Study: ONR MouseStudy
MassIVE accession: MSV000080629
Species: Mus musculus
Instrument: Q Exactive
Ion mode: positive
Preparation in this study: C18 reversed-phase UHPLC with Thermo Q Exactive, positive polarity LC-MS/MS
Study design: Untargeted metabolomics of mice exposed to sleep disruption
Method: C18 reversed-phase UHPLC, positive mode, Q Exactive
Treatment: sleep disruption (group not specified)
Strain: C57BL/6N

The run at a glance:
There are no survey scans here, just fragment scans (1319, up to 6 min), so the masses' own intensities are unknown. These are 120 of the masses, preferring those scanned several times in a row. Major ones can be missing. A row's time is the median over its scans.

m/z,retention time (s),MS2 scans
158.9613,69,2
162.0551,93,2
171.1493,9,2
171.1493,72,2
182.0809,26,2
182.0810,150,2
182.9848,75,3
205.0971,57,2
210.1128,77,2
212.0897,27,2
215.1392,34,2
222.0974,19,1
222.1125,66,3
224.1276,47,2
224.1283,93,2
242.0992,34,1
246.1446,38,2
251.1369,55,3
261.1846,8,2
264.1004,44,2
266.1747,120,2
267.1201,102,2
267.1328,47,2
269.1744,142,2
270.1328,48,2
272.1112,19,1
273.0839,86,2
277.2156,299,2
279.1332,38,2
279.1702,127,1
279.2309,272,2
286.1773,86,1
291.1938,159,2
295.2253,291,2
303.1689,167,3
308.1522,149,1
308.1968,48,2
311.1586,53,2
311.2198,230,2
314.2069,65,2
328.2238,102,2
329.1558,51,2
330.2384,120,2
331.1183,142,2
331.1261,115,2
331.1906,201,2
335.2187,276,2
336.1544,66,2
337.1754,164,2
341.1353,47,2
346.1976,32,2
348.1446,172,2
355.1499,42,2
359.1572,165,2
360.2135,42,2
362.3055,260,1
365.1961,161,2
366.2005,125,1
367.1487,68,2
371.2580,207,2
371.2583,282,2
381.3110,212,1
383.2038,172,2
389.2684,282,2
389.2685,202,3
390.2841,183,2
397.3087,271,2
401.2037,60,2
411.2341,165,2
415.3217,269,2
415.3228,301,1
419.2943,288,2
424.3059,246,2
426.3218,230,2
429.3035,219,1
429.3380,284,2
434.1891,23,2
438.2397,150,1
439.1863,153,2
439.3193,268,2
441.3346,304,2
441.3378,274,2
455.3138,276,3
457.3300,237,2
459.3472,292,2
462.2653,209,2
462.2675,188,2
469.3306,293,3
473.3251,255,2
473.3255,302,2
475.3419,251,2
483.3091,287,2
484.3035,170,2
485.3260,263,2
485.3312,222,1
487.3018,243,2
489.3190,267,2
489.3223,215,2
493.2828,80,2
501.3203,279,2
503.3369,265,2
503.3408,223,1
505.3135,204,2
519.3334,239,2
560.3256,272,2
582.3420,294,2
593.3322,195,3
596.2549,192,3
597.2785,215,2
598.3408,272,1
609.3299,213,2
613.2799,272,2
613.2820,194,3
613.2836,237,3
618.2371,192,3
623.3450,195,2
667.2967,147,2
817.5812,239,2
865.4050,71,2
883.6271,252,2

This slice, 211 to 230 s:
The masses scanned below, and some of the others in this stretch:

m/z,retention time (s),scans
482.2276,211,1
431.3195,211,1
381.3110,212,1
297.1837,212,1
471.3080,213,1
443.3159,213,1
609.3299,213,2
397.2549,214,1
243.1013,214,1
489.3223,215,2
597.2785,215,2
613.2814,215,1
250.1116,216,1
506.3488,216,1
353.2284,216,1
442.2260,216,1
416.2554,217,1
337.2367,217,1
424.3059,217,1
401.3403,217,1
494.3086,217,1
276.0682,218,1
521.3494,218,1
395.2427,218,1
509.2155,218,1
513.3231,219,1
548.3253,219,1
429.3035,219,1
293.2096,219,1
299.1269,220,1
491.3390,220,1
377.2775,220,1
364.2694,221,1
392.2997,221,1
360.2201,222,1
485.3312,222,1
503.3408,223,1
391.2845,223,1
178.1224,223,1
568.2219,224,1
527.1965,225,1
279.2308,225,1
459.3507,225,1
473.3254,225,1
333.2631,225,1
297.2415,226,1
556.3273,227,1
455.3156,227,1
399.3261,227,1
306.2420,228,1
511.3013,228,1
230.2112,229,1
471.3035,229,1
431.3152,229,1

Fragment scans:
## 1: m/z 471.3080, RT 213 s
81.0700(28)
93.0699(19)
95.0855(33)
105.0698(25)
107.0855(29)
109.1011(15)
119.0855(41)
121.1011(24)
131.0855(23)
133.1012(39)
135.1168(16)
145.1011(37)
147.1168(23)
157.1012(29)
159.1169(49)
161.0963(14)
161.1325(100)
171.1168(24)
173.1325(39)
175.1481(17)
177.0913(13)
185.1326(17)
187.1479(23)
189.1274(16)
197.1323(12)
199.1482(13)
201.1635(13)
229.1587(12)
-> The ion is C29H43O5+. (p = 0.98).
Annotated peaks:
  81.0700 = C6H9+
  93.0699 = C7H9+
  95.0855 = C7H11+
  105.0698 = C8H9+
  107.0855 = C8H11+
  109.1011 = C8H13+
  119.0855 = C9H11+
  131.0855 = C10H11+
  135.1168 = C10H15+
  145.1011 = C11H13+
  147.1168 = C11H15+
  157.1012 = C12H13+
  159.1169 = C12H15+
  161.0963 = C11H13O+
  161.1325 = C12H17+
  171.1168 = C13H15+
  173.1325 = C13H17+
  175.1481 = C13H19+
  177.0913 = C11H13O2+
  185.1326 = C14H17+
  187.1479 = C14H19+
  189.1274 = C13H17O+
  197.1323 = C15H17+
  199.1482 = C15H19+
  201.1635 = C15H21+
  229.1587 = C16H21O+

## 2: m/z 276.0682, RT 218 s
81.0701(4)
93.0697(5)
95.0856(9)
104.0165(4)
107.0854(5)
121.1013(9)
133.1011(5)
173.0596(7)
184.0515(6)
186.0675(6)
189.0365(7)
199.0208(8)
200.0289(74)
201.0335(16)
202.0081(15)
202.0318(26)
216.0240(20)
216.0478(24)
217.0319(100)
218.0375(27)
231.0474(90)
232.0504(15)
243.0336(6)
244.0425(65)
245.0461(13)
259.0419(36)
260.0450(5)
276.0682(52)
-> The ion is C14H14NO3S+. (p = 0.90).
Annotated peaks:
  81.0701 = C6H9+
  93.0697 = C7H9+
  107.0854 = C8H11+
  173.0596 = C11H9O2+
  189.0365 = C11H9OS+ (C3H5NO2 lost)
  199.0208 = C12H7OS+ (C2H7NO2 lost)
  200.0289 = C12H8OS+•
  202.0081 = C11H6O2S+•
  202.0318 = C11H8NOS+ (C3H6O2 lost)
  216.0240 = C12H8O2S+•
  216.0478 = C12H10NOS+ (C2H4O2 lost)
  217.0319 = C12H9O2S+ (C2H5NO lost)
  231.0474 = C13H11O2S+ (CH3NO lost)
  244.0425 = C13H10NO2S+ (CH4O lost)
  259.0419 = C14H11O3S+ (NH3 lost)
  276.0682 = C14H14NO3S+ precursor

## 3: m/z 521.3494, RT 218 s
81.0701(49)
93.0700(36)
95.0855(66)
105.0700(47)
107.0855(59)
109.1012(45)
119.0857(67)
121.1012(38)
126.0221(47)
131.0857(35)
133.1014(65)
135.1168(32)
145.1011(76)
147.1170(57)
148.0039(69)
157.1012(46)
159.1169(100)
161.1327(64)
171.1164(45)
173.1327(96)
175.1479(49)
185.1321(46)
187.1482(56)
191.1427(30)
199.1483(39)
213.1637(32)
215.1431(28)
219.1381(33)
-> Tentative composition C30H49O7+. This ion alone may not settle the call. (p = 0.84).
Annotated peaks:
  81.0701 = C6H9+
  93.0700 = C7H9+
  95.0855 = C7H11+
  105.0700 = C8H9+
  107.0855 = C8H11+
  109.1012 = C8H13+
  119.0857 = C9H11+
  131.0857 = C10H11+
  135.1168 = C10H15+
  145.1011 = C11H13+
  147.1170 = C11H15+
  157.1012 = C12H13+
  159.1169 = C12H15+
  161.1327 = C12H17+
  171.1164 = C13H15+
  173.1327 = C13H17+
  175.1479 = C13H19+
  185.1321 = C14H17+
  187.1482 = C14H19+
  191.1427 = C13H19O+
  199.1483 = C15H19+
  213.1637 = C16H21+
  215.1431 = C15H19O+
  219.1381 = C14H19O2+

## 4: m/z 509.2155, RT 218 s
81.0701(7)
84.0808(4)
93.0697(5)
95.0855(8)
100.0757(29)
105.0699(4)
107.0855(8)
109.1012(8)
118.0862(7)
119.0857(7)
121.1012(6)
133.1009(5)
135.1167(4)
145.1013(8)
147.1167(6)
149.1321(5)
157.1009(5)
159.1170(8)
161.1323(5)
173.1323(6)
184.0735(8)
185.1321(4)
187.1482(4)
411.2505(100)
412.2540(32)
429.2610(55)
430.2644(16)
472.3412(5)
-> Likely formula C24H38O8S ([M+Na]+, ion C24H38NaO8S+). (p = 0.94).
Annotated peaks:
  81.0701 = C6H9+
  93.0697 = C7H9+
  95.0855 = C7H11+
  105.0699 = C8H9+
  107.0855 = C8H11+
  109.1012 = C8H13+
  119.0857 = C9H11+
  135.1167 = C10H15+
  145.1013 = C11H13+
  147.1167 = C11H15+
  149.1321 = C11H17+
  157.1009 = C12H13+
  159.1170 = C12H15+
  161.1323 = C12H17+
  173.1323 = C13H17+
  185.1321 = C14H17+
  187.1482 = C14H19+
  411.2505 = C24H36NaO4+ (H2O4S lost)
  429.2610 = C24H38NaO5+ (SO3 lost)
Candidates for C24H38O8S [M+Na]+, with the chance of each:
  CC(CCC(=O)O)C1CCC2C3C(OS(=O)(=O)O)CC4CC(=O)CCC4(C)C3CC(O)C12C, p=7%
  CC(CCC(=O)O)C1CCC2C3C(O)CC4CC(OS(=O)(=O)O)CCC4(C)C3CC(=O)C12C (in silico), p=4%
  something else, p=89%

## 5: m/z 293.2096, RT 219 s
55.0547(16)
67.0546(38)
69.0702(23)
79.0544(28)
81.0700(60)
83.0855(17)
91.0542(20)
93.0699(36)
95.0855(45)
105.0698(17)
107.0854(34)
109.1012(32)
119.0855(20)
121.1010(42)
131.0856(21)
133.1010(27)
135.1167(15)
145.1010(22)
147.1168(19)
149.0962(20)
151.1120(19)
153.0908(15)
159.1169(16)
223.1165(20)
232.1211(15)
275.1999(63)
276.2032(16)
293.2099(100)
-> The ion is C18H29O3+. (p = 1.00).
Annotated peaks:
  55.0547 = C4H7+
  67.0546 = C5H7+
  69.0702 = C5H9+
  79.0544 = C6H7+
  81.0700 = C6H9+
  83.0855 = C6H11+
  91.0542 = C7H7+
  93.0699 = C7H9+
  95.0855 = C7H11+
  105.0698 = C8H9+
  107.0854 = C8H11+
  109.1012 = C8H13+
  119.0855 = C9H11+
  131.0856 = C10H11+
  135.1167 = C10H15+
  145.1010 = C11H13+
  147.1168 = C11H15+
  149.0962 = C10H13O+
  151.1120 = C10H15O+
  153.0908 = C9H13O2+
  159.1169 = C12H15+
  275.1999 = C18H27O2+ (H2O lost)
  293.2099 = C18H29O3+ precursor

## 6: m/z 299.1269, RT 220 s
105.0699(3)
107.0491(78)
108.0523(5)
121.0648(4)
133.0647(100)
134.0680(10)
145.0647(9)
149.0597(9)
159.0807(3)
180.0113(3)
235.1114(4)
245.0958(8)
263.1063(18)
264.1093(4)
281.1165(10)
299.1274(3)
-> [M+H]+ of Enterolactone (C18H18O4); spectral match. O=C1OCC(Cc2cccc(O)c2)C1Cc1cccc(O)c1.
Annotated peaks:
  105.0699 = C8H9+
  107.0491 = C7H7O+
  121.0648 = C8H9O+
  133.0647 = C9H9O+
  145.0647 = C10H9O+
  149.0597 = C9H9O2+
  159.0807 = C11H11O+
  235.1114 = C17H15O+ (CH2O2 + H2O lost)
  245.0958 = C18H13O+ (3 H2O lost)
  263.1063 = C18H15O2+ (2 H2O lost)
  281.1165 = C18H17O3+ (H2O lost)
  299.1274 = C18H19O4+ precursor

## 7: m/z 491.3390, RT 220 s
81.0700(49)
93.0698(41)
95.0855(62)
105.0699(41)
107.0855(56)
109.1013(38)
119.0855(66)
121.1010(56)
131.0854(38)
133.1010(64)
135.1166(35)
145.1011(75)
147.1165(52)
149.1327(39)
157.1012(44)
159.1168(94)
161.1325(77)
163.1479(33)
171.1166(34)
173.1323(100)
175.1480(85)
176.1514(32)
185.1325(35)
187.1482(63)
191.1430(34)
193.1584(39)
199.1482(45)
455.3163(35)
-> The ion is C29H47O6+. (p = 0.99).
Annotated peaks:
  81.0700 = C6H9+
  93.0698 = C7H9+
  95.0855 = C7H11+
  105.0699 = C8H9+
  107.0855 = C8H11+
  109.1013 = C8H13+
  119.0855 = C9H11+
  131.0854 = C10H11+
  135.1166 = C10H15+
  145.1011 = C11H13+
  147.1165 = C11H15+
  149.1327 = C11H17+
  157.1012 = C12H13+
  159.1168 = C12H15+
  161.1325 = C12H17+
  163.1479 = C12H19+
  171.1166 = C13H15+
  173.1323 = C13H17+
  175.1480 = C13H19+
  185.1325 = C14H17+
  187.1482 = C14H19+
  191.1430 = C13H19O+
  193.1584 = C13H21O+
  199.1482 = C15H19+
  455.3163 = C29H43O4+ (2 H2O lost)

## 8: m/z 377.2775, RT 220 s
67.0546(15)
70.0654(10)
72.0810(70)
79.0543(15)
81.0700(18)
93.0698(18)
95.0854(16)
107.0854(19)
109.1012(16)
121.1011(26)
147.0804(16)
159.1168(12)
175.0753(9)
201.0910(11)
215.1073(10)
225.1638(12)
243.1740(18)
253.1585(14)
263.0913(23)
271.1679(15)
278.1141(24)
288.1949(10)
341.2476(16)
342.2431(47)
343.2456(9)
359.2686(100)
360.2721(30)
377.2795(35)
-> Likely formula C22H36N2O3 ([M+H]+, ion C22H37N2O3+). (p = 0.94).
Annotated peaks:
  67.0546 = C5H7+
  70.0654 = C4H8N+
  72.0810 = C4H10N+
  79.0543 = C6H7+
  81.0700 = C6H9+
  93.0698 = C7H9+
  95.0854 = C7H11+
  107.0854 = C8H11+
  109.1012 = C8H13+
  147.0804 = C10H11O+
  159.1168 = C12H15+
  175.0753 = C11H11O2+
  201.0910 = C13H13O2+
  243.1740 = C17H23O+
  288.1949 = C18H26NO2+ (C4H11NO lost)
  342.2431 = C22H32NO2+ (H2O + NH3 lost)
  359.2686 = C22H35N2O2+ (H2O lost)
  377.2795 = C22H37N2O3+ precursor

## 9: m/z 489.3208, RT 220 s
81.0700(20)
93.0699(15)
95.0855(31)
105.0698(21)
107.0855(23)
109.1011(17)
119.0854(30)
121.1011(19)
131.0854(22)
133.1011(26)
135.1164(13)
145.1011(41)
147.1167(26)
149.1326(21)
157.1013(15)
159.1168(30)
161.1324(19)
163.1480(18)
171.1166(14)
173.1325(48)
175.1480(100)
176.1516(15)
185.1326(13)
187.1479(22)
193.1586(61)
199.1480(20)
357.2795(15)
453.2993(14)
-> The ion is C29H45O6+. (p = 0.96).
Annotated peaks:
  81.0700 = C6H9+
  93.0699 = C7H9+
  95.0855 = C7H11+
  105.0698 = C8H9+
  107.0855 = C8H11+
  109.1011 = C8H13+
  119.0854 = C9H11+
  131.0854 = C10H11+
  135.1164 = C10H15+
  145.1011 = C11H13+
  147.1167 = C11H15+
  149.1326 = C11H17+
  157.1013 = C12H13+
  159.1168 = C12H15+
  161.1324 = C12H17+
  163.1480 = C12H19+
  171.1166 = C13H15+
  173.1325 = C13H17+
  175.1480 = C13H19+
  185.1326 = C14H17+
  187.1479 = C14H19+
  193.1586 = C13H21O+
  199.1480 = C15H19+
  357.2795 = C24H37O2+
  453.2993 = C29H41O4+ (2 H2O lost)
Candidates for C29H44O6 [M+H]+, with the chance of each:
  CC1(C)CCC2(C(=O)O)CCC3=C(CCC4C3(C)CCC3C4(C)CC(O)C(O)C3(C)C(=O)O)C2C1, p=21%
  something else, p=79%

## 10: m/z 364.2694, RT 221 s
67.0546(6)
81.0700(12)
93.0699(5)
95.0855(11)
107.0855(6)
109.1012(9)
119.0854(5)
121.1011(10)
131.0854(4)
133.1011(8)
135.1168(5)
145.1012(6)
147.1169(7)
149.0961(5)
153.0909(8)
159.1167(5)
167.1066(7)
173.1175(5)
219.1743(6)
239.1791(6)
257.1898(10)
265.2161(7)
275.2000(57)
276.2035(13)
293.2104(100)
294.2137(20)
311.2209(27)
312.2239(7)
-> Likely formula C18H34O6 ([M+NH4]+, ion C18H38NO6+). (p = 0.97). Likely class: Fatty Acyls.
Annotated peaks:
  67.0546 = C5H7+
  81.0700 = C6H9+
  93.0699 = C7H9+
  95.0855 = C7H11+
  107.0855 = C8H11+
  109.1012 = C8H13+
  119.0854 = C9H11+
  131.0854 = C10H11+
  135.1168 = C10H15+
  145.1012 = C11H13+
  147.1169 = C11H15+
  149.0961 = C10H13O+
  153.0909 = C9H13O2+
  159.1167 = C12H15+
  167.1066 = C10H15O2+
  173.1175 = C9H17O3+
  219.1743 = C15H23O+
  265.2161 = C17H29O2+
  275.2000 = C18H27O2+
  293.2104 = C18H29O3+
  311.2209 = C18H31O4+ (2 H2O + NH3 lost)
Candidates for C18H34O6 [M+NH4]+, with the chance of each:
  Phloionic acid, O=C(O)CCCCCCCC(O)C(O)CCCCCCCC(=O)O, p=46%
  something else, p=54%

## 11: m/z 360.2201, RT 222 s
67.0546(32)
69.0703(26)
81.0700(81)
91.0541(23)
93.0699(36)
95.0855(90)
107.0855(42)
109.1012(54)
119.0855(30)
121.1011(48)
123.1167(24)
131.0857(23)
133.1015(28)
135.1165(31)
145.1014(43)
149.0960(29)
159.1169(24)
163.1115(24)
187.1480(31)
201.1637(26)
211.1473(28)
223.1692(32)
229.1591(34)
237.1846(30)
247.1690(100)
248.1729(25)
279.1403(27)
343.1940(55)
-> Tentative composition C18H34NO4S+. (p = 0.76).
Annotated peaks:
  67.0546 = C5H7+
  69.0703 = C5H9+
  81.0700 = C6H9+
  91.0541 = C7H7+
  93.0699 = C7H9+
  95.0855 = C7H11+
  107.0855 = C8H11+
  109.1012 = C8H13+
  119.0855 = C9H11+
  123.1167 = C9H15+
  131.0857 = C10H11+
  135.1165 = C10H15+
  145.1014 = C11H13+
  149.0960 = C10H13O+
  159.1169 = C12H15+
  163.1115 = C11H15O+
  187.1480 = C14H19+
  201.1637 = C15H21+
  211.1473 = C16H19+
  223.1692 = C14H23O2+
  229.1591 = C16H21O+
  237.1846 = C15H25O2+
  247.1690 = C16H23O2+
  279.1403 = C16H23O2S+
  343.1940 = C18H31O4S+ (NH3 lost)

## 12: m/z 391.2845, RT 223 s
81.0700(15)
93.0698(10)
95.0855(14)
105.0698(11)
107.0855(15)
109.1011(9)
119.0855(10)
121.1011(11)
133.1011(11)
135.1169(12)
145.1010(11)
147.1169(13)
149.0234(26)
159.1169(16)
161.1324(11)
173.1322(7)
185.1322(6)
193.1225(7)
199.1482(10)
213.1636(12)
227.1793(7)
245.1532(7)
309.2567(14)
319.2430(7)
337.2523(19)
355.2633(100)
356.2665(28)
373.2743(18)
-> [M+H-H2O]+ of cholic acid (C24H40O5); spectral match. CC(CCC(=O)O)C1CCC2C3C(O)CC4CC(O)CCC4(C)C3CC(O)C12C.
Annotated peaks:
  81.0700 = C6H9+
  93.0698 = C7H9+
  95.0855 = C7H11+
  105.0698 = C8H9+
  107.0855 = C8H11+
  109.1011 = C8H13+
  119.0855 = C9H11+
  135.1169 = C10H15+
  145.1010 = C11H13+
  147.1169 = C11H15+
  149.0234 = C8H5O3+
  159.1169 = C12H15+
  161.1324 = C12H17+
  173.1322 = C13H17+
  193.1225 = C12H17O2+
  199.1482 = C15H19+
  213.1636 = C16H21+
  227.1793 = C17H23+
  245.1532 = C16H21O2+
  309.2567 = C23H33+
  319.2430 = C24H31+
  337.2523 = C24H33O+ (3 H2O lost)
  355.2633 = C24H35O2+ (2 H2O lost)
  373.2743 = C24H37O3+ (H2O lost)

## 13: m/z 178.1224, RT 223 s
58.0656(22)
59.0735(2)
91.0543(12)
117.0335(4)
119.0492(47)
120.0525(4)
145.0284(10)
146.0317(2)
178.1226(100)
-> The ion is C11H16NO+. (p = 1.00).
Annotated peaks:
  58.0656 = C3H8N+
  91.0543 = C7H7+ (C4H9NO lost)
  119.0492 = C8H7O+ (C3H9N lost)
  178.1226 = C11H16NO+ precursor
Candidates for C11H16NO [M]+, with the chance of each:
  (3-formylphenyl)methyl-trimethylazanium, C[N+](C)(C)Cc1cccc(C=O)c1, p=34%
  (2-formylphenyl)methyl-trimethylazanium, C[N+](C)(C)Cc1ccccc1C=O, p=27%
  trimethyl(phenacyl)azanium, C[N+](C)(C)CC(=O)c1ccccc1, p=16%
  (4-formylphenyl)methyl-trimethylazanium, C[N+](C)(C)Cc1ccc(C=O)cc1, p=4%
  something else, p=19%

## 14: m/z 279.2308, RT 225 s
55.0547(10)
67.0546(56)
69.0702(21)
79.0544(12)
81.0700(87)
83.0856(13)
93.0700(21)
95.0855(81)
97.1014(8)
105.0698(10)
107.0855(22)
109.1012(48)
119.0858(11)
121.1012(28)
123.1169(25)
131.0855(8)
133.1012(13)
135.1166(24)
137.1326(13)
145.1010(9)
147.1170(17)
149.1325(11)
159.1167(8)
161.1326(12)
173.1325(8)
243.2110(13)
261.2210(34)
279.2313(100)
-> The ion is C18H31O2+. (p = 1.00).
Annotated peaks:
  55.0547 = C4H7+
  67.0546 = C5H7+
  69.0702 = C5H9+
  79.0544 = C6H7+
  81.0700 = C6H9+
  83.0856 = C6H11+
  93.0700 = C7H9+
  95.0855 = C7H11+
  97.1014 = C7H13+
  105.0698 = C8H9+
  107.0855 = C8H11+
  109.1012 = C8H13+
  119.0858 = C9H11+
  123.1169 = C9H15+
  131.0855 = C10H11+
  135.1166 = C10H15+
  137.1326 = C10H17+
  145.1010 = C11H13+
  147.1170 = C11H15+
  149.1325 = C11H17+
  161.1326 = C12H17+
  243.2110 = C18H27+ (2 H2O lost)
  261.2210 = C18H29O+ (H2O lost)
  279.2313 = C18H31O2+ precursor

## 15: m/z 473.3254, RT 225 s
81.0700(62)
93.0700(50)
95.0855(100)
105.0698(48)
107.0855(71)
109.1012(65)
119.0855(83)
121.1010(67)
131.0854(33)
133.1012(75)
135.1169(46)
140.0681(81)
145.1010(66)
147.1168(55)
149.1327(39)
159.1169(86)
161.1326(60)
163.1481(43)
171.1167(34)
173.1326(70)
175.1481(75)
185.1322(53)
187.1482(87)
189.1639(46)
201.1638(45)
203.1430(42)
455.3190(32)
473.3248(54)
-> Level 3: related to the [M+H-H2O]+ ion of Asiatic Acid, CC1CCC2(C(=O)O)CCC3(C)C(=CCC4C5(C)CC(O)C(O)C(C)(CO)C5CCC43C)C2C1C, with +O -CH2 (+1.9793 Da). That gives C29H45O5+. The scaffold is a hypothesis.
Annotated peaks:
  81.0700 = C6H9+
  93.0700 = C7H9+
  95.0855 = C7H11+
  105.0698 = C8H9+
  107.0855 = C8H11+
  109.1012 = C8H13+
  119.0855 = C9H11+
  131.0854 = C10H11+
  135.1169 = C10H15+
  145.1010 = C11H13+
  147.1168 = C11H15+
  149.1327 = C11H17+
  159.1169 = C12H15+
  161.1326 = C12H17+
  163.1481 = C12H19+
  171.1167 = C13H15+
  173.1326 = C13H17+
  175.1481 = C13H19+
  187.1482 = C14H19+
  189.1639 = C14H21+
  201.1638 = C15H21+
  203.1430 = C14H19O+
  473.3248 = C29H45O5+ precursor

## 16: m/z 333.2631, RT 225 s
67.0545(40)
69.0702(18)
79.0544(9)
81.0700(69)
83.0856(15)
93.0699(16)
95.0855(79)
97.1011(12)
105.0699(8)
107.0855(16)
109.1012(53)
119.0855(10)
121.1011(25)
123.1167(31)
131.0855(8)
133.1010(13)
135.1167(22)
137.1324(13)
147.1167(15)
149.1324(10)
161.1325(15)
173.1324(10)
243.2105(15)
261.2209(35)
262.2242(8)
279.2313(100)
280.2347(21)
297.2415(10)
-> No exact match. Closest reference: 13,14-dihydro Prostaglandin F1-alpha, CCCCCC(O)CCC1C(O)CC(O)C1CCCCCCC(=O)O ([M+H]+ 359.2792), shifted by -26.0157 (-C2H2). Ion C18H37O5+, neutral C18H36O5. Reads as C2H2 fewer. The link is tentative.
Annotated peaks:
  67.0545 = C5H7+
  69.0702 = C5H9+
  79.0544 = C6H7+
  81.0700 = C6H9+
  83.0856 = C6H11+
  93.0699 = C7H9+
  95.0855 = C7H11+
  97.1011 = C7H13+
  105.0699 = C8H9+
  107.0855 = C8H11+
  109.1012 = C8H13+
  119.0855 = C9H11+
  123.1167 = C9H15+
  131.0855 = C10H11+
  135.1167 = C10H15+
  137.1324 = C10H17+
  147.1167 = C11H15+
  149.1324 = C11H17+
  161.1325 = C12H17+
  173.1324 = C13H17+
  243.2105 = C18H27+
  261.2209 = C18H29O+
  279.2313 = C18H31O2+ (3 H2O lost)
  297.2415 = C18H33O3+ (2 H2O lost)

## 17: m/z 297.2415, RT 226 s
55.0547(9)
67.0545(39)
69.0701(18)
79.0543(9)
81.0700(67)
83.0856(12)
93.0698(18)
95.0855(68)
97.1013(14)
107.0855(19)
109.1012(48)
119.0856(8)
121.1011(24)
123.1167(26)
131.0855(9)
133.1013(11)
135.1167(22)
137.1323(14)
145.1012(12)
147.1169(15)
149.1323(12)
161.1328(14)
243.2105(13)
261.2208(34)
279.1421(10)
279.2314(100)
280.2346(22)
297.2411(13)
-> Comes out with scan 16, and the two masses fit one molecule, C18H36O5, as [M+H]+ there and [M+H-2H2O]+ here. So this ion is probably C18H33O3+.
Annotated peaks:
  55.0547 = C4H7+
  67.0545 = C5H7+
  69.0701 = C5H9+
  79.0543 = C6H7+
  81.0700 = C6H9+
  83.0856 = C6H11+
  93.0698 = C7H9+
  95.0855 = C7H11+
  97.1013 = C7H13+
  107.0855 = C8H11+
  109.1012 = C8H13+
  119.0856 = C9H11+
  123.1167 = C9H15+
  131.0855 = C10H11+
  135.1167 = C10H15+
  137.1323 = C10H17+
  145.1012 = C11H13+
  147.1169 = C11H15+
  149.1323 = C11H17+
  161.1328 = C12H17+
  243.2105 = C18H27+ (3 H2O lost)
  261.2208 = C18H29O+ (2 H2O lost)
  279.2314 = C18H31O2+ (H2O lost)
  297.2411 = C18H33O3+ precursor

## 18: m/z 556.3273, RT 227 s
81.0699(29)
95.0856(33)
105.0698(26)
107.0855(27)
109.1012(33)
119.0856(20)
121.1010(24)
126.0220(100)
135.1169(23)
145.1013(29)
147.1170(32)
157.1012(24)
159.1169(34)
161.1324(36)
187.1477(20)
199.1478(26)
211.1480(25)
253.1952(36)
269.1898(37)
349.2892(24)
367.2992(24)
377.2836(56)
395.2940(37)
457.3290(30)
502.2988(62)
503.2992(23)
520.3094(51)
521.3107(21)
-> Likely formula C29H49NO7S ([M+H]+, ion C29H50NO7S+). (p = 0.85).
Annotated peaks:
  81.0699 = C6H9+
  95.0856 = C7H11+
  105.0698 = C8H9+
  107.0855 = C8H11+
  109.1012 = C8H13+
  119.0856 = C9H11+
  126.0220 = C2H8NO3S+
  135.1169 = C10H15+
  145.1013 = C11H13+
  147.1170 = C11H15+
  157.1012 = C12H13+
  159.1169 = C12H15+
  161.1324 = C12H17+
  187.1477 = C14H19+
  199.1478 = C15H19+
  211.1480 = C16H19+
  253.1952 = C19H25+
  269.1898 = C19H25O+
  349.2892 = C26H37+
  367.2992 = C26H39O+
  377.2836 = C27H37O+
  395.2940 = C27H39O2+
  457.3290 = C29H45O4+
  502.2988 = C29H44NO4S+ (3 H2O lost)
  520.3094 = C29H46NO5S+ (2 H2O lost)

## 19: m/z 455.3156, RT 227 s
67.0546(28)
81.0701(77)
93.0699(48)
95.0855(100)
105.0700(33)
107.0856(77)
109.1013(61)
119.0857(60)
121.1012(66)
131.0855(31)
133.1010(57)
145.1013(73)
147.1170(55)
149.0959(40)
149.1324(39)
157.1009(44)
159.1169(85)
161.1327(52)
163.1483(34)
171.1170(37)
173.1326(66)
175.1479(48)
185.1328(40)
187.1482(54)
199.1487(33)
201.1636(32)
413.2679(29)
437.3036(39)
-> The ion is C29H43O4+. (p = 1.00).
Annotated peaks:
  67.0546 = C5H7+
  81.0701 = C6H9+
  93.0699 = C7H9+
  95.0855 = C7H11+
  105.0700 = C8H9+
  107.0856 = C8H11+
  109.1013 = C8H13+
  119.0857 = C9H11+
  131.0855 = C10H11+
  145.1013 = C11H13+
  147.1170 = C11H15+
  149.0959 = C10H13O+
  149.1324 = C11H17+
  157.1009 = C12H13+
  159.1169 = C12H15+
  161.1327 = C12H17+
  163.1483 = C12H19+
  171.1170 = C13H15+
  173.1326 = C13H17+
  175.1479 = C13H19+
  185.1328 = C14H17+
  187.1482 = C14H19+
  199.1487 = C15H19+
  201.1636 = C15H21+
  413.2679 = C26H37O4+ (C3H6 lost)
  437.3036 = C29H41O3+ (H2O lost)

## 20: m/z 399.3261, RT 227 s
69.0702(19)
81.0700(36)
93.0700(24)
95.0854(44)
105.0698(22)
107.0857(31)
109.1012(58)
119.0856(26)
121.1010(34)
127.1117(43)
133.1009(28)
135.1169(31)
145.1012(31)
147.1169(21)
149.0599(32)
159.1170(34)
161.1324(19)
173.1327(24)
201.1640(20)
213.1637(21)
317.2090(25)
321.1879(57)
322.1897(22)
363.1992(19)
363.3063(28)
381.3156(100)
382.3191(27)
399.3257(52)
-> The ion is C27H43O2+. (p = 0.99).
Annotated peaks:
  69.0702 = C5H9+
  81.0700 = C6H9+
  93.0700 = C7H9+
  95.0854 = C7H11+
  105.0698 = C8H9+
  107.0857 = C8H11+
  109.1012 = C8H13+
  119.0856 = C9H11+
  127.1117 = C8H15O+
  135.1169 = C10H15+
  145.1012 = C11H13+
  147.1169 = C11H15+
  149.0599 = C9H9O2+
  159.1170 = C12H15+
  161.1324 = C12H17+
  173.1327 = C13H17+
  201.1640 = C15H21+
  213.1637 = C16H21+
  363.3063 = C27H39+ (2 H2O lost)
  381.3156 = C27H41O+ (H2O lost)
  399.3257 = C27H43O2+ precursor
Candidates for C27H42O2 [M+H]+, with the chance of each:
  CC(C)C(=O)CCC(C)C1=CCC2C3CC=C4CC(O)CCC4(C)C3CCC12C, p=22%
  CC(C)C(=O)CCC(C)C1CCC2C3=CC=C4CCCC(O)C4(C)C3CCC21C, p=8%
  C=C1CCC(O)CC1=CC=C1CCCC2(C)C1CCC2C(C)CCC(=O)C(C)C, p=7%
  something else, p=63%

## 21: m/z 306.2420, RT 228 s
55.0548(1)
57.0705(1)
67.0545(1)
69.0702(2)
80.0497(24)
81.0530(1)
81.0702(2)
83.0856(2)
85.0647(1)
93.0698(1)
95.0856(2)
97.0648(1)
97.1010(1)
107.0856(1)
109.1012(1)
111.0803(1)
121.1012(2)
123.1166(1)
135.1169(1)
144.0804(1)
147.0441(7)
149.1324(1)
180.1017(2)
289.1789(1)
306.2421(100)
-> The ion is C19H32NO2+. (p = 0.98).
Annotated peaks:
  55.0548 = C4H7+
  57.0705 = C4H9+
  69.0702 = C5H9+
  80.0497 = C5H6N+
  81.0702 = C6H9+
  83.0856 = C6H11+
  93.0698 = C7H9+
  95.0856 = C7H11+
  97.0648 = C6H9O+
  97.1010 = C7H13+
  107.0856 = C8H11+
  109.1012 = C8H13+
  135.1169 = C10H15+
  147.0441 = C9H7O2+
  180.1017 = C10H14NO2+
  306.2421 = C19H32NO2+ precursor

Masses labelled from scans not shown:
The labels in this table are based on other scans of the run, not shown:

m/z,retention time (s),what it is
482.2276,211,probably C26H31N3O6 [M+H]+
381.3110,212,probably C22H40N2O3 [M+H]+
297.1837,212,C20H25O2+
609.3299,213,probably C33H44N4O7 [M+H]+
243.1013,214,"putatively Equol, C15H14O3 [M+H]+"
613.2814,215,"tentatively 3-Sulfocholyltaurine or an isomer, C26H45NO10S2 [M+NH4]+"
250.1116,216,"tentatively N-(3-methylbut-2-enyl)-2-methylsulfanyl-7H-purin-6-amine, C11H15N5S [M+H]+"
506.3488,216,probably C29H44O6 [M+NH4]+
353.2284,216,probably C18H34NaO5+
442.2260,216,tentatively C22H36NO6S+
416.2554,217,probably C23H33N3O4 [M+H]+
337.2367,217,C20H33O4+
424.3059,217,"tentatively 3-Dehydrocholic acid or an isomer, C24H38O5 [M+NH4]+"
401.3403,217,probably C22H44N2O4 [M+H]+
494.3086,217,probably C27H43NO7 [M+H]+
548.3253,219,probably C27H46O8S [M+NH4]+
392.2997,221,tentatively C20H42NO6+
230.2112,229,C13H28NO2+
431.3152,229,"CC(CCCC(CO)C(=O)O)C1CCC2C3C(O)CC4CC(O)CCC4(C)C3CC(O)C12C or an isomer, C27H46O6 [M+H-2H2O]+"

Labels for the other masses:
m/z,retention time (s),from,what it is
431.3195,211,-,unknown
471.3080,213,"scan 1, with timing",probably [M+H-H2O]+ of the molecule that gives 506.3488 (C29H44O6)
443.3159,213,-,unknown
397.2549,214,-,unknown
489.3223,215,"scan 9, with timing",probably [M+H]+ of the molecule that gives 506.3488 (C29H44O6)
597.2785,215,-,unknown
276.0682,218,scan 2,C14H14NO3S+
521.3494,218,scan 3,tentatively C30H49O7+
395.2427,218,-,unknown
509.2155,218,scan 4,probably C24H38O8S [M+Na]+
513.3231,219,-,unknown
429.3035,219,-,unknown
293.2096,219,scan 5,C18H29O3+
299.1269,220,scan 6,"putatively Enterolactone, C18H18O4 [M+H]+"
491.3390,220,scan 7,C29H47O6+
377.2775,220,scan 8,probably C22H36N2O3 [M+H]+
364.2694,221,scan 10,probably C18H34O6 [M+NH4]+
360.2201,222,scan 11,tentatively C18H34NO4S+
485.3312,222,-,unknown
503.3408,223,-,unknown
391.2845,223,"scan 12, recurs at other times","putatively cholic acid, C24H40O5 [M+H-H2O]+ (perhaps background, or a peak's tail)"
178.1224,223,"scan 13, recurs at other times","C11H16NO+ (perhaps background, or a peak's tail)"
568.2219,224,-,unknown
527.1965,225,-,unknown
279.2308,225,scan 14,C18H31O2+
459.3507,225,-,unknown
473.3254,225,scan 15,C29H45O5+
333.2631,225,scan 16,probably C18H36O5 [M+H]+
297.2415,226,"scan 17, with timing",probably [M+H-2H2O]+ of the molecule that gives 333.2631 (C18H36O5)
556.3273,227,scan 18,probably C29H49NO7S [M+H]+
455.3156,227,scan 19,C29H43O4+
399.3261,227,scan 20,C27H43O2+
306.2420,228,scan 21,C19H32NO2+
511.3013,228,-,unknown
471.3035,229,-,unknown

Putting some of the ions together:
- At 216 s, 3 masses probably come from one molecule, C29H44O6: 506.3488 [M+NH4]+, 489.3223 [M+H]+ and 471.3080 [M+H-H2O]+.
- At 225 s, 2 masses probably come from one molecule, C18H36O5: 333.2631 [M+H]+ and 297.2415 [M+H-2H2O]+.